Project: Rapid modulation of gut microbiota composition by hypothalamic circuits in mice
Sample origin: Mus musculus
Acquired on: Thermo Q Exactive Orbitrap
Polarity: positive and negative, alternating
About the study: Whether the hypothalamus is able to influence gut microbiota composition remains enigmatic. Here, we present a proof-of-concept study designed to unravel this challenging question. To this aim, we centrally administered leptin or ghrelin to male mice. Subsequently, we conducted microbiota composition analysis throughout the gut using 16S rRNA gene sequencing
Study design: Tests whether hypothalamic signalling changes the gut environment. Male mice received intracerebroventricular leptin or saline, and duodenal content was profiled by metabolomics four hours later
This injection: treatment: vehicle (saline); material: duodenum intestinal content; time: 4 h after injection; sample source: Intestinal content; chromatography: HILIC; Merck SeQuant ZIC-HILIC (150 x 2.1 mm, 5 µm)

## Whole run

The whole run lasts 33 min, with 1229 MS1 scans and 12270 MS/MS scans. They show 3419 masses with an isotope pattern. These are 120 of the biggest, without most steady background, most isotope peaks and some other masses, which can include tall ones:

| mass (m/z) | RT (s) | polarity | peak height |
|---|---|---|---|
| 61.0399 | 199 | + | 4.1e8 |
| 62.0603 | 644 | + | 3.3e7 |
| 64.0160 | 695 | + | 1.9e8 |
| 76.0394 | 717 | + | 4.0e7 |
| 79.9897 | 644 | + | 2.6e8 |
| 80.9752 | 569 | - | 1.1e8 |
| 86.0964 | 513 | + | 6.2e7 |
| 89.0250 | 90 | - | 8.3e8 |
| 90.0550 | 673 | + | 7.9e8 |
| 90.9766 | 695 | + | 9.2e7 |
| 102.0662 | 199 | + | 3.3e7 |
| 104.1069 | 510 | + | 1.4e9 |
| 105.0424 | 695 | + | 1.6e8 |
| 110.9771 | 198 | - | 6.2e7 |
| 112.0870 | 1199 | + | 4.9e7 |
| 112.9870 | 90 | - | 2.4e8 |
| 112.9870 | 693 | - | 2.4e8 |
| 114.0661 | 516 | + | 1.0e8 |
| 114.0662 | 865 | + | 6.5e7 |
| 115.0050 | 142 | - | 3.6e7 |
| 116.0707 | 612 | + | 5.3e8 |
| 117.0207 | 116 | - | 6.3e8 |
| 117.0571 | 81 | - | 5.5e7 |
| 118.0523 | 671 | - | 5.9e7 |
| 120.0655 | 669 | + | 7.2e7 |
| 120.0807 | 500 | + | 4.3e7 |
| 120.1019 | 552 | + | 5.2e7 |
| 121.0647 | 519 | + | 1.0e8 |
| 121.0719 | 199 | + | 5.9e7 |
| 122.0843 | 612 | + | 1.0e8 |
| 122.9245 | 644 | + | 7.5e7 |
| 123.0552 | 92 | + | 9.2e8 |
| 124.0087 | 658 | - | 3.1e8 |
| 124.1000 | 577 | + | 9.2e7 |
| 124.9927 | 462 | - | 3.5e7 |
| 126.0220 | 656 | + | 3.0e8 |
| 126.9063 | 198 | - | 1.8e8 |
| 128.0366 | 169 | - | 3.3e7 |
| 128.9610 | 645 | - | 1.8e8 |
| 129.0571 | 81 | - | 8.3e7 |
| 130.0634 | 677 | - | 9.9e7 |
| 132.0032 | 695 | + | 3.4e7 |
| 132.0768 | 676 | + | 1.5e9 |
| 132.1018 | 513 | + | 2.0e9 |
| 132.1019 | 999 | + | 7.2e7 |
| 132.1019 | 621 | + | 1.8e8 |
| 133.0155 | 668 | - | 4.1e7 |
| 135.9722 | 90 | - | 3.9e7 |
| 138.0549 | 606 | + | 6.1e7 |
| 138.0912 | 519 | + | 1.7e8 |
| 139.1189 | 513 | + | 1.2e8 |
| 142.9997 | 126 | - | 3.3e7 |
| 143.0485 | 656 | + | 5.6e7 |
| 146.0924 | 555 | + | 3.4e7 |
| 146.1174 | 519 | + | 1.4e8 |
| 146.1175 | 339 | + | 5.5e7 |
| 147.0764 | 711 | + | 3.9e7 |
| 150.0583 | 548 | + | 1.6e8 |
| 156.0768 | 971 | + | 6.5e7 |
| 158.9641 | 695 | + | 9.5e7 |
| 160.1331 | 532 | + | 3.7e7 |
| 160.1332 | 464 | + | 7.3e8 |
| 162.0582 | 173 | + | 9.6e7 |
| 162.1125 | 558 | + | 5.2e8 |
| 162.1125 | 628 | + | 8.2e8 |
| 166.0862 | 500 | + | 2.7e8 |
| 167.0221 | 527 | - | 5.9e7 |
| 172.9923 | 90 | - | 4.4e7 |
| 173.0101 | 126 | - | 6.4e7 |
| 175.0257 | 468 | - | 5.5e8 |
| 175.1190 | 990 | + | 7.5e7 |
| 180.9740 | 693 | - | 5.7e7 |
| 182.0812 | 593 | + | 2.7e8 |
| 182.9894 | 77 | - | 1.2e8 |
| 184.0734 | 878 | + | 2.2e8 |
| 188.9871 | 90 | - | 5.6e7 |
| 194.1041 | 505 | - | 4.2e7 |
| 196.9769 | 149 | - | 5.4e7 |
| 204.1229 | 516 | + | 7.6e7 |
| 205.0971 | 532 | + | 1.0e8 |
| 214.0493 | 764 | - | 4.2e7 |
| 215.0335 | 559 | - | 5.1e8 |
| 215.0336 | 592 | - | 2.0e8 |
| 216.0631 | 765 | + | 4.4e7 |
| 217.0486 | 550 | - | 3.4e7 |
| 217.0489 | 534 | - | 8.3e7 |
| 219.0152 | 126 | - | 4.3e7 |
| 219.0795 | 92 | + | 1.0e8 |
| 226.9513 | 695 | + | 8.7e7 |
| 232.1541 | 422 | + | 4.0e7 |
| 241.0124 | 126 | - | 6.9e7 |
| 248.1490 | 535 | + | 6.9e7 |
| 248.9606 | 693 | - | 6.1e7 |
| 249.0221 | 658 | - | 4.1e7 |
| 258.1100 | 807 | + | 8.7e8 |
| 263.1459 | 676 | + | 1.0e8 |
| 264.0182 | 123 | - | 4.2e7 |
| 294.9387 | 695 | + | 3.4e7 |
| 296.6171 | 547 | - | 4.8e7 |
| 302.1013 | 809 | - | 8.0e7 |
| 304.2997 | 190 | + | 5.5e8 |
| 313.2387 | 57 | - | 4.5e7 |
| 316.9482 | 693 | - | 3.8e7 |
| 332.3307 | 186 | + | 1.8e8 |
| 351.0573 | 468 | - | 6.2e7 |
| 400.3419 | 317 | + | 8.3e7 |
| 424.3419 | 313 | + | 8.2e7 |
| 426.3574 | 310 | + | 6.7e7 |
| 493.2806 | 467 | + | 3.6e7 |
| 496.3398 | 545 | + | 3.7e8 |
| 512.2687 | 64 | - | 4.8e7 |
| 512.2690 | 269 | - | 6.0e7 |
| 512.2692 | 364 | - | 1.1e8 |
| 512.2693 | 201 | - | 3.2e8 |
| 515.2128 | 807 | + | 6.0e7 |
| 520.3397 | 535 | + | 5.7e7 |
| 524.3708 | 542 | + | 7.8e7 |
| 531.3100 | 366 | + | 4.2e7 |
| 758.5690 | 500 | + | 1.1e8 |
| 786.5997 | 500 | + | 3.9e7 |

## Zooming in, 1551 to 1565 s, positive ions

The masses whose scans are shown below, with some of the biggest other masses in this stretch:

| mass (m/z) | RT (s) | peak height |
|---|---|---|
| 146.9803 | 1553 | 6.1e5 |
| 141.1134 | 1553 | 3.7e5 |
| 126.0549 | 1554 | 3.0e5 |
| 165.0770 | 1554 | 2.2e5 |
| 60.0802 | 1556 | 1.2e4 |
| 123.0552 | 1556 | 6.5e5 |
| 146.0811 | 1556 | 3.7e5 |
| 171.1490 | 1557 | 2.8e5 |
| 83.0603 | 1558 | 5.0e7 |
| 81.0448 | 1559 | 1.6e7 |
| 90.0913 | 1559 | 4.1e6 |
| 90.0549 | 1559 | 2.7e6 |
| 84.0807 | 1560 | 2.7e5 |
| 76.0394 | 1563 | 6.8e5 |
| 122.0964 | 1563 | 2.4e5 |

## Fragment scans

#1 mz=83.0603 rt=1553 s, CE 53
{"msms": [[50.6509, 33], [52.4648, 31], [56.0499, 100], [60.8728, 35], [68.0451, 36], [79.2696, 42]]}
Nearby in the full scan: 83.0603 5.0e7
Ion formula C4H7N2+; adduct and structure open. This scan alone may not settle the call. Some main peaks are unassigned, so the spectrum may be mixed.

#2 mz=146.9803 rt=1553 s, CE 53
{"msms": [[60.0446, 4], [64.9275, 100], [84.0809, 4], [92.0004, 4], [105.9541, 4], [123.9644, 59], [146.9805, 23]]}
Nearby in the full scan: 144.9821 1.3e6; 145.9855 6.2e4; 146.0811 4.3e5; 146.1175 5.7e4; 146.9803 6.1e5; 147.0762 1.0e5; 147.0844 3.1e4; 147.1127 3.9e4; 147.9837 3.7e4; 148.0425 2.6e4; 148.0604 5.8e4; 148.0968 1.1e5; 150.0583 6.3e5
Likely inorganic or metal-containing ion.

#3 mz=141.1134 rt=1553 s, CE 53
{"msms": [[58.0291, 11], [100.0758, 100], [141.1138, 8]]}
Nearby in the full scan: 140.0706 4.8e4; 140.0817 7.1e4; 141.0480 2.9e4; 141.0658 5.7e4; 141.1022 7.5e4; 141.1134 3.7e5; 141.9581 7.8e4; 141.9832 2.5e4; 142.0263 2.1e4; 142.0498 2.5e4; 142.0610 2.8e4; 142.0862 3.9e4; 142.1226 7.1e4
Ion formula C6H13N4+; adduct and structure open.

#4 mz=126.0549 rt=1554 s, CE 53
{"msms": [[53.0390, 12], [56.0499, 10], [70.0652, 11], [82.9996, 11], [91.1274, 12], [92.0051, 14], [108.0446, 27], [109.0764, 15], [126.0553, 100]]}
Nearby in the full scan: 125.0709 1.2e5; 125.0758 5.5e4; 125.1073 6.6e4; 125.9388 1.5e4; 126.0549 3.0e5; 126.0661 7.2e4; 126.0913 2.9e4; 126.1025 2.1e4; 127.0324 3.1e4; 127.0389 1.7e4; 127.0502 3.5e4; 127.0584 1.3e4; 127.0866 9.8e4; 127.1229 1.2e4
Ion formula probably C6H8NO2+.
Fragment ions: m/z 53.0390 C4H5+; m/z 56.0499 C3H6N+; m/z 70.0652 C4H8N+; m/z 82.9996 C3HNO2+•; m/z 108.0446 C6H6NO+; m/z 126.0553 C6H8NO2+ (precursor)
Possible structures for C6H7NO2 [M+H]+ (probability): 5,6-dihydro-4H-cyclopenta[d][1,3]oxazol-6-ol, OC1CCc2ncoc21 (6%); 6-(hydroxymethyl)pyridin-3-ol, OCc1ccc(O)cn1 (4%); none of these (90%)

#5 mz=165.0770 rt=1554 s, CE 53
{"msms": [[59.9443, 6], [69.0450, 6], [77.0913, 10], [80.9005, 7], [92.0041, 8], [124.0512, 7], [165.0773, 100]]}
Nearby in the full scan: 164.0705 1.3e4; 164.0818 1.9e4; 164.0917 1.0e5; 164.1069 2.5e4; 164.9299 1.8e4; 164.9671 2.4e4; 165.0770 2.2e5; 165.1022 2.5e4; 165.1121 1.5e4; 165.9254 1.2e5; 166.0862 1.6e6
Ion formula C7H9N4O+; adduct and structure open. This scan alone may not settle the call.

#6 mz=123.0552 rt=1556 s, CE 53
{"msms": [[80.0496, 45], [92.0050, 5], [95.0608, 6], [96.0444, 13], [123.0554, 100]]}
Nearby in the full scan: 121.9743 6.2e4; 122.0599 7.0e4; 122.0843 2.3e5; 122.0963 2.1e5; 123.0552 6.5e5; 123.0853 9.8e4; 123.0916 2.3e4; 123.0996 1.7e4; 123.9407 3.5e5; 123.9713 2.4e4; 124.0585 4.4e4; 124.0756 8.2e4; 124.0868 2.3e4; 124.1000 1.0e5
Likely Nicotinamide, NC(=O)c1cccnc1 (C6H6N2O, [M+H]+). Likely class: Pyridines and derivatives.
Fragment ions: m/z 80.0496 C5H6N+; m/z 95.0608 C5H7N2+; m/z 96.0444 C5H6NO+; m/z 123.0554 C6H7N2O+ (precursor)
Possible structures for C6H6N2O [M+H]+ (probability): Nicotinamide, NC(=O)c1cccnc1 (89%); Isonicotinamide, NC(=O)c1ccncc1 (4%); none of these (7%)

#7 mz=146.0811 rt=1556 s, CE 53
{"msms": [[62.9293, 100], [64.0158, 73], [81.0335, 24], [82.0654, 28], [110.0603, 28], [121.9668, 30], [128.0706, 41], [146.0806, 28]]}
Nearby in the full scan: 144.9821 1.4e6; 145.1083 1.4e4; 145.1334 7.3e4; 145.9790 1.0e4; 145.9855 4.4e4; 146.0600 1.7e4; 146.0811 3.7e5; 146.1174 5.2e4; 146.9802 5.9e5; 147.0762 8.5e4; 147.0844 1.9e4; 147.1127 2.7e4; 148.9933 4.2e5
Ion formula probably C6H12NO3+.
Fragment ions: m/z 81.0335 C5H5O+; m/z 82.0654 C5H8N+; m/z 110.0603 C6H8NO+; m/z 128.0706 C6H10NO2+; m/z 146.0806 C6H12NO3+ (precursor)

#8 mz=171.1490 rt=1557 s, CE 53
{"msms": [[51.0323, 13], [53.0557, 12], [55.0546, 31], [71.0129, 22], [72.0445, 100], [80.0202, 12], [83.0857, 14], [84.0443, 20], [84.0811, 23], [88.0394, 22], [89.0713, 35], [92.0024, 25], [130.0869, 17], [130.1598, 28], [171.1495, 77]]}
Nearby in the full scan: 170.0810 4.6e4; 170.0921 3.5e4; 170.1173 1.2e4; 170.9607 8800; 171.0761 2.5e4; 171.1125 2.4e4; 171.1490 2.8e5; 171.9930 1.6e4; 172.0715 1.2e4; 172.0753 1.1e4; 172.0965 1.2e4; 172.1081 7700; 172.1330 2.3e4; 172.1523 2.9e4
Tentatively 3-Cyclohexyl-1,1-dimethylurea, CN(C)C(=O)NC1CCCCC1 (C9H18N2O, [M+H]+).
Fragment ions: m/z 55.0546 C4H7+; m/z 72.0445 C3H6NO+; m/z 83.0857 C6H11+; m/z 84.0443 C4H6NO+; m/z 84.0811 C5H10N+; m/z 89.0713 C3H9N2O+; m/z 171.1495 C9H19N2O+ (precursor)
Possible structures for C9H18N2O [M+H]+ (probability): 3-Cyclohexyl-1,1-dimethylurea, CN(C)C(=O)NC1CCCCC1 (60%); N,N,4,4,6-pentamethyl-5,6-dihydro-1,3-oxazin-2-amine, CC1CC(C)(C)N=C(N(C)C)O1 (10%); none of these (30%)

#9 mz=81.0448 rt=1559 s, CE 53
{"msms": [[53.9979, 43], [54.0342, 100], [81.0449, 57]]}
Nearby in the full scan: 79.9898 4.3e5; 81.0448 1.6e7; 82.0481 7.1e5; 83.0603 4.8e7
Ion C4H5N2+, likely [M+H]+ of C4H4N2; structure open.
Fragment ions: m/z 54.0342 C3H4N+; m/z 81.0449 C4H5N2+ (precursor)
Possible structures (probability): Pyrimidine, c1cncnc1 as [M+H]+ (34%); 1H-imidazol-5-ylmethanol, OCc1cnc[nH]1 as [M+H-H2O]+ (7%); Pyrazine, c1cnccn1 as [M+H]+ (3%); none of these (56%)

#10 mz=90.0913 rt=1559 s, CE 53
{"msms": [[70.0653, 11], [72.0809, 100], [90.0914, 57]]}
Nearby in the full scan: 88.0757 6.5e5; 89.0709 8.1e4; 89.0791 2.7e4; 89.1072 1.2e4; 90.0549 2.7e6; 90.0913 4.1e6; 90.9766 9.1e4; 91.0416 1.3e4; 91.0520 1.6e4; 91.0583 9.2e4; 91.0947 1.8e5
Likely Dimethylethanolamine, CN(C)CCO (C4H11NO, [M+H]+). Likely class: Organonitrogen compounds.
Fragment ions: m/z 72.0809 C4H10N+; m/z 90.0914 C4H12NO+ (precursor)
Possible structures for C4H11NO [M+H]+ (probability): Dimethylethanolamine, CN(C)CCO (77%); none of these (23%)

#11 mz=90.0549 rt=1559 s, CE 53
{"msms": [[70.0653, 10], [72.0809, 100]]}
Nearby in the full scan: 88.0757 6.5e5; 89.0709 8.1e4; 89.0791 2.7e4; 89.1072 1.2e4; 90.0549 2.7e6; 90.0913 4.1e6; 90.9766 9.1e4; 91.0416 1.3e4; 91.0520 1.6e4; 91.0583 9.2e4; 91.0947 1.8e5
Ion formula C3H8NO2+; adduct and structure open. Some main peaks are unassigned, so the spectrum may be mixed. The spectrum may be mixed.

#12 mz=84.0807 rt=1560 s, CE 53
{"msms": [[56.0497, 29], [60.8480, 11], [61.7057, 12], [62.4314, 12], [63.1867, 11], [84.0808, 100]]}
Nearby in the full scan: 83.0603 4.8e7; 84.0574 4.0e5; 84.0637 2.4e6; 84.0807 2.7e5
Ion formula C5H10N+; adduct and structure open. This scan alone may not settle the call. The spectrum may be mixed.

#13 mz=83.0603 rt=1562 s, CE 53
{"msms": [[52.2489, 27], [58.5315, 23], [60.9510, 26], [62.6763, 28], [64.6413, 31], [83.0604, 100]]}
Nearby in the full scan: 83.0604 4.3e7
Ion formula C4H7N2+; adduct and structure open. This scan alone may not settle the call. Some main peaks are unassigned, so the spectrum may be mixed.

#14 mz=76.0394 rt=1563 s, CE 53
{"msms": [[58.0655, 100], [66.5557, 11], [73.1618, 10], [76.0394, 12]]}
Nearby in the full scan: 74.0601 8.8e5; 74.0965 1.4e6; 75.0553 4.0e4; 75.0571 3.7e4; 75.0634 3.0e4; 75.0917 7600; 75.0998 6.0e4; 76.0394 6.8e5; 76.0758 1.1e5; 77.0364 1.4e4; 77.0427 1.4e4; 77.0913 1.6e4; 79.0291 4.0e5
Ion formula C2H6NO2+; adduct and structure open. This scan alone may not settle the call. Some main peaks are unassigned, so the spectrum may be mixed.

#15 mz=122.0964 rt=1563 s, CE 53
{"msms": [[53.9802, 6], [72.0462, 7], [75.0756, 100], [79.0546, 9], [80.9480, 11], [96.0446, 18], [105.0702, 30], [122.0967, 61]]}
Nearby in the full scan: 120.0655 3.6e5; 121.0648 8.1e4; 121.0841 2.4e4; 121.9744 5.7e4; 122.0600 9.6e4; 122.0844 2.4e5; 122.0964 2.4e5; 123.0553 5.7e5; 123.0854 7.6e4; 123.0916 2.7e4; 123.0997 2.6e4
Ion formula C8H12N+; adduct and structure open. This scan alone may not settle the call. The spectrum may be mixed.

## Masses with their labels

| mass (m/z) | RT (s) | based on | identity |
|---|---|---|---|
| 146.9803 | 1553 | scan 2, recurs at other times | probably an inorganic or metal-containing ion (perhaps background, or a peak's tail) |
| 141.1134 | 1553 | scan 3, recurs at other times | probably C6H13N4+ (perhaps background, or a peak's tail) |
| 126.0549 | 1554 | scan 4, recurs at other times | tentatively C6H8NO2+ (perhaps background, or a peak's tail) |
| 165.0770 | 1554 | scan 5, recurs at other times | probably C7H9N4O+ (perhaps background, or a peak's tail) |
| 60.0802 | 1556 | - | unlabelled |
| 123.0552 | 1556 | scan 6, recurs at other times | likely Nicotinamide, C6H6N2O [M+H]+ (perhaps background, or a peak's tail) |
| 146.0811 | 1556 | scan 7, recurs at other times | tentatively C6H12NO3+ (perhaps background, or a peak's tail) |
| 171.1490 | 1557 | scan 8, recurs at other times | tentatively 3-Cyclohexyl-1,1-dimethylurea, C9H18N2O [M+H]+ (perhaps background, or a peak's tail) |
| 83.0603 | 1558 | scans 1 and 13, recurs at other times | probably C4H7N2+ (the spectrum may be mixed) (perhaps background, or a peak's tail) |
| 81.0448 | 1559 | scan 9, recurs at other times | probably C4H4N2 [M+H]+ (perhaps background, or a peak's tail) |
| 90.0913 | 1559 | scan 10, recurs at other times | likely Dimethylethanolamine, C4H11NO [M+H]+ (perhaps background, or a peak's tail) |
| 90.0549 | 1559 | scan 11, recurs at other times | probably C3H8NO2+ (the spectrum may be mixed) (perhaps background, or a peak's tail) |
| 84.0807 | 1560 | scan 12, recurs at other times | probably C5H10N+ (the spectrum may be mixed) (perhaps background, or a peak's tail) |
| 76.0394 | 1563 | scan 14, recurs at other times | probably C2H6NO2+ (the spectrum may be mixed) (perhaps background, or a peak's tail) |
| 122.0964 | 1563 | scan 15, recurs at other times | probably C8H12N+ (the spectrum may be mixed) (perhaps background, or a peak's tail) |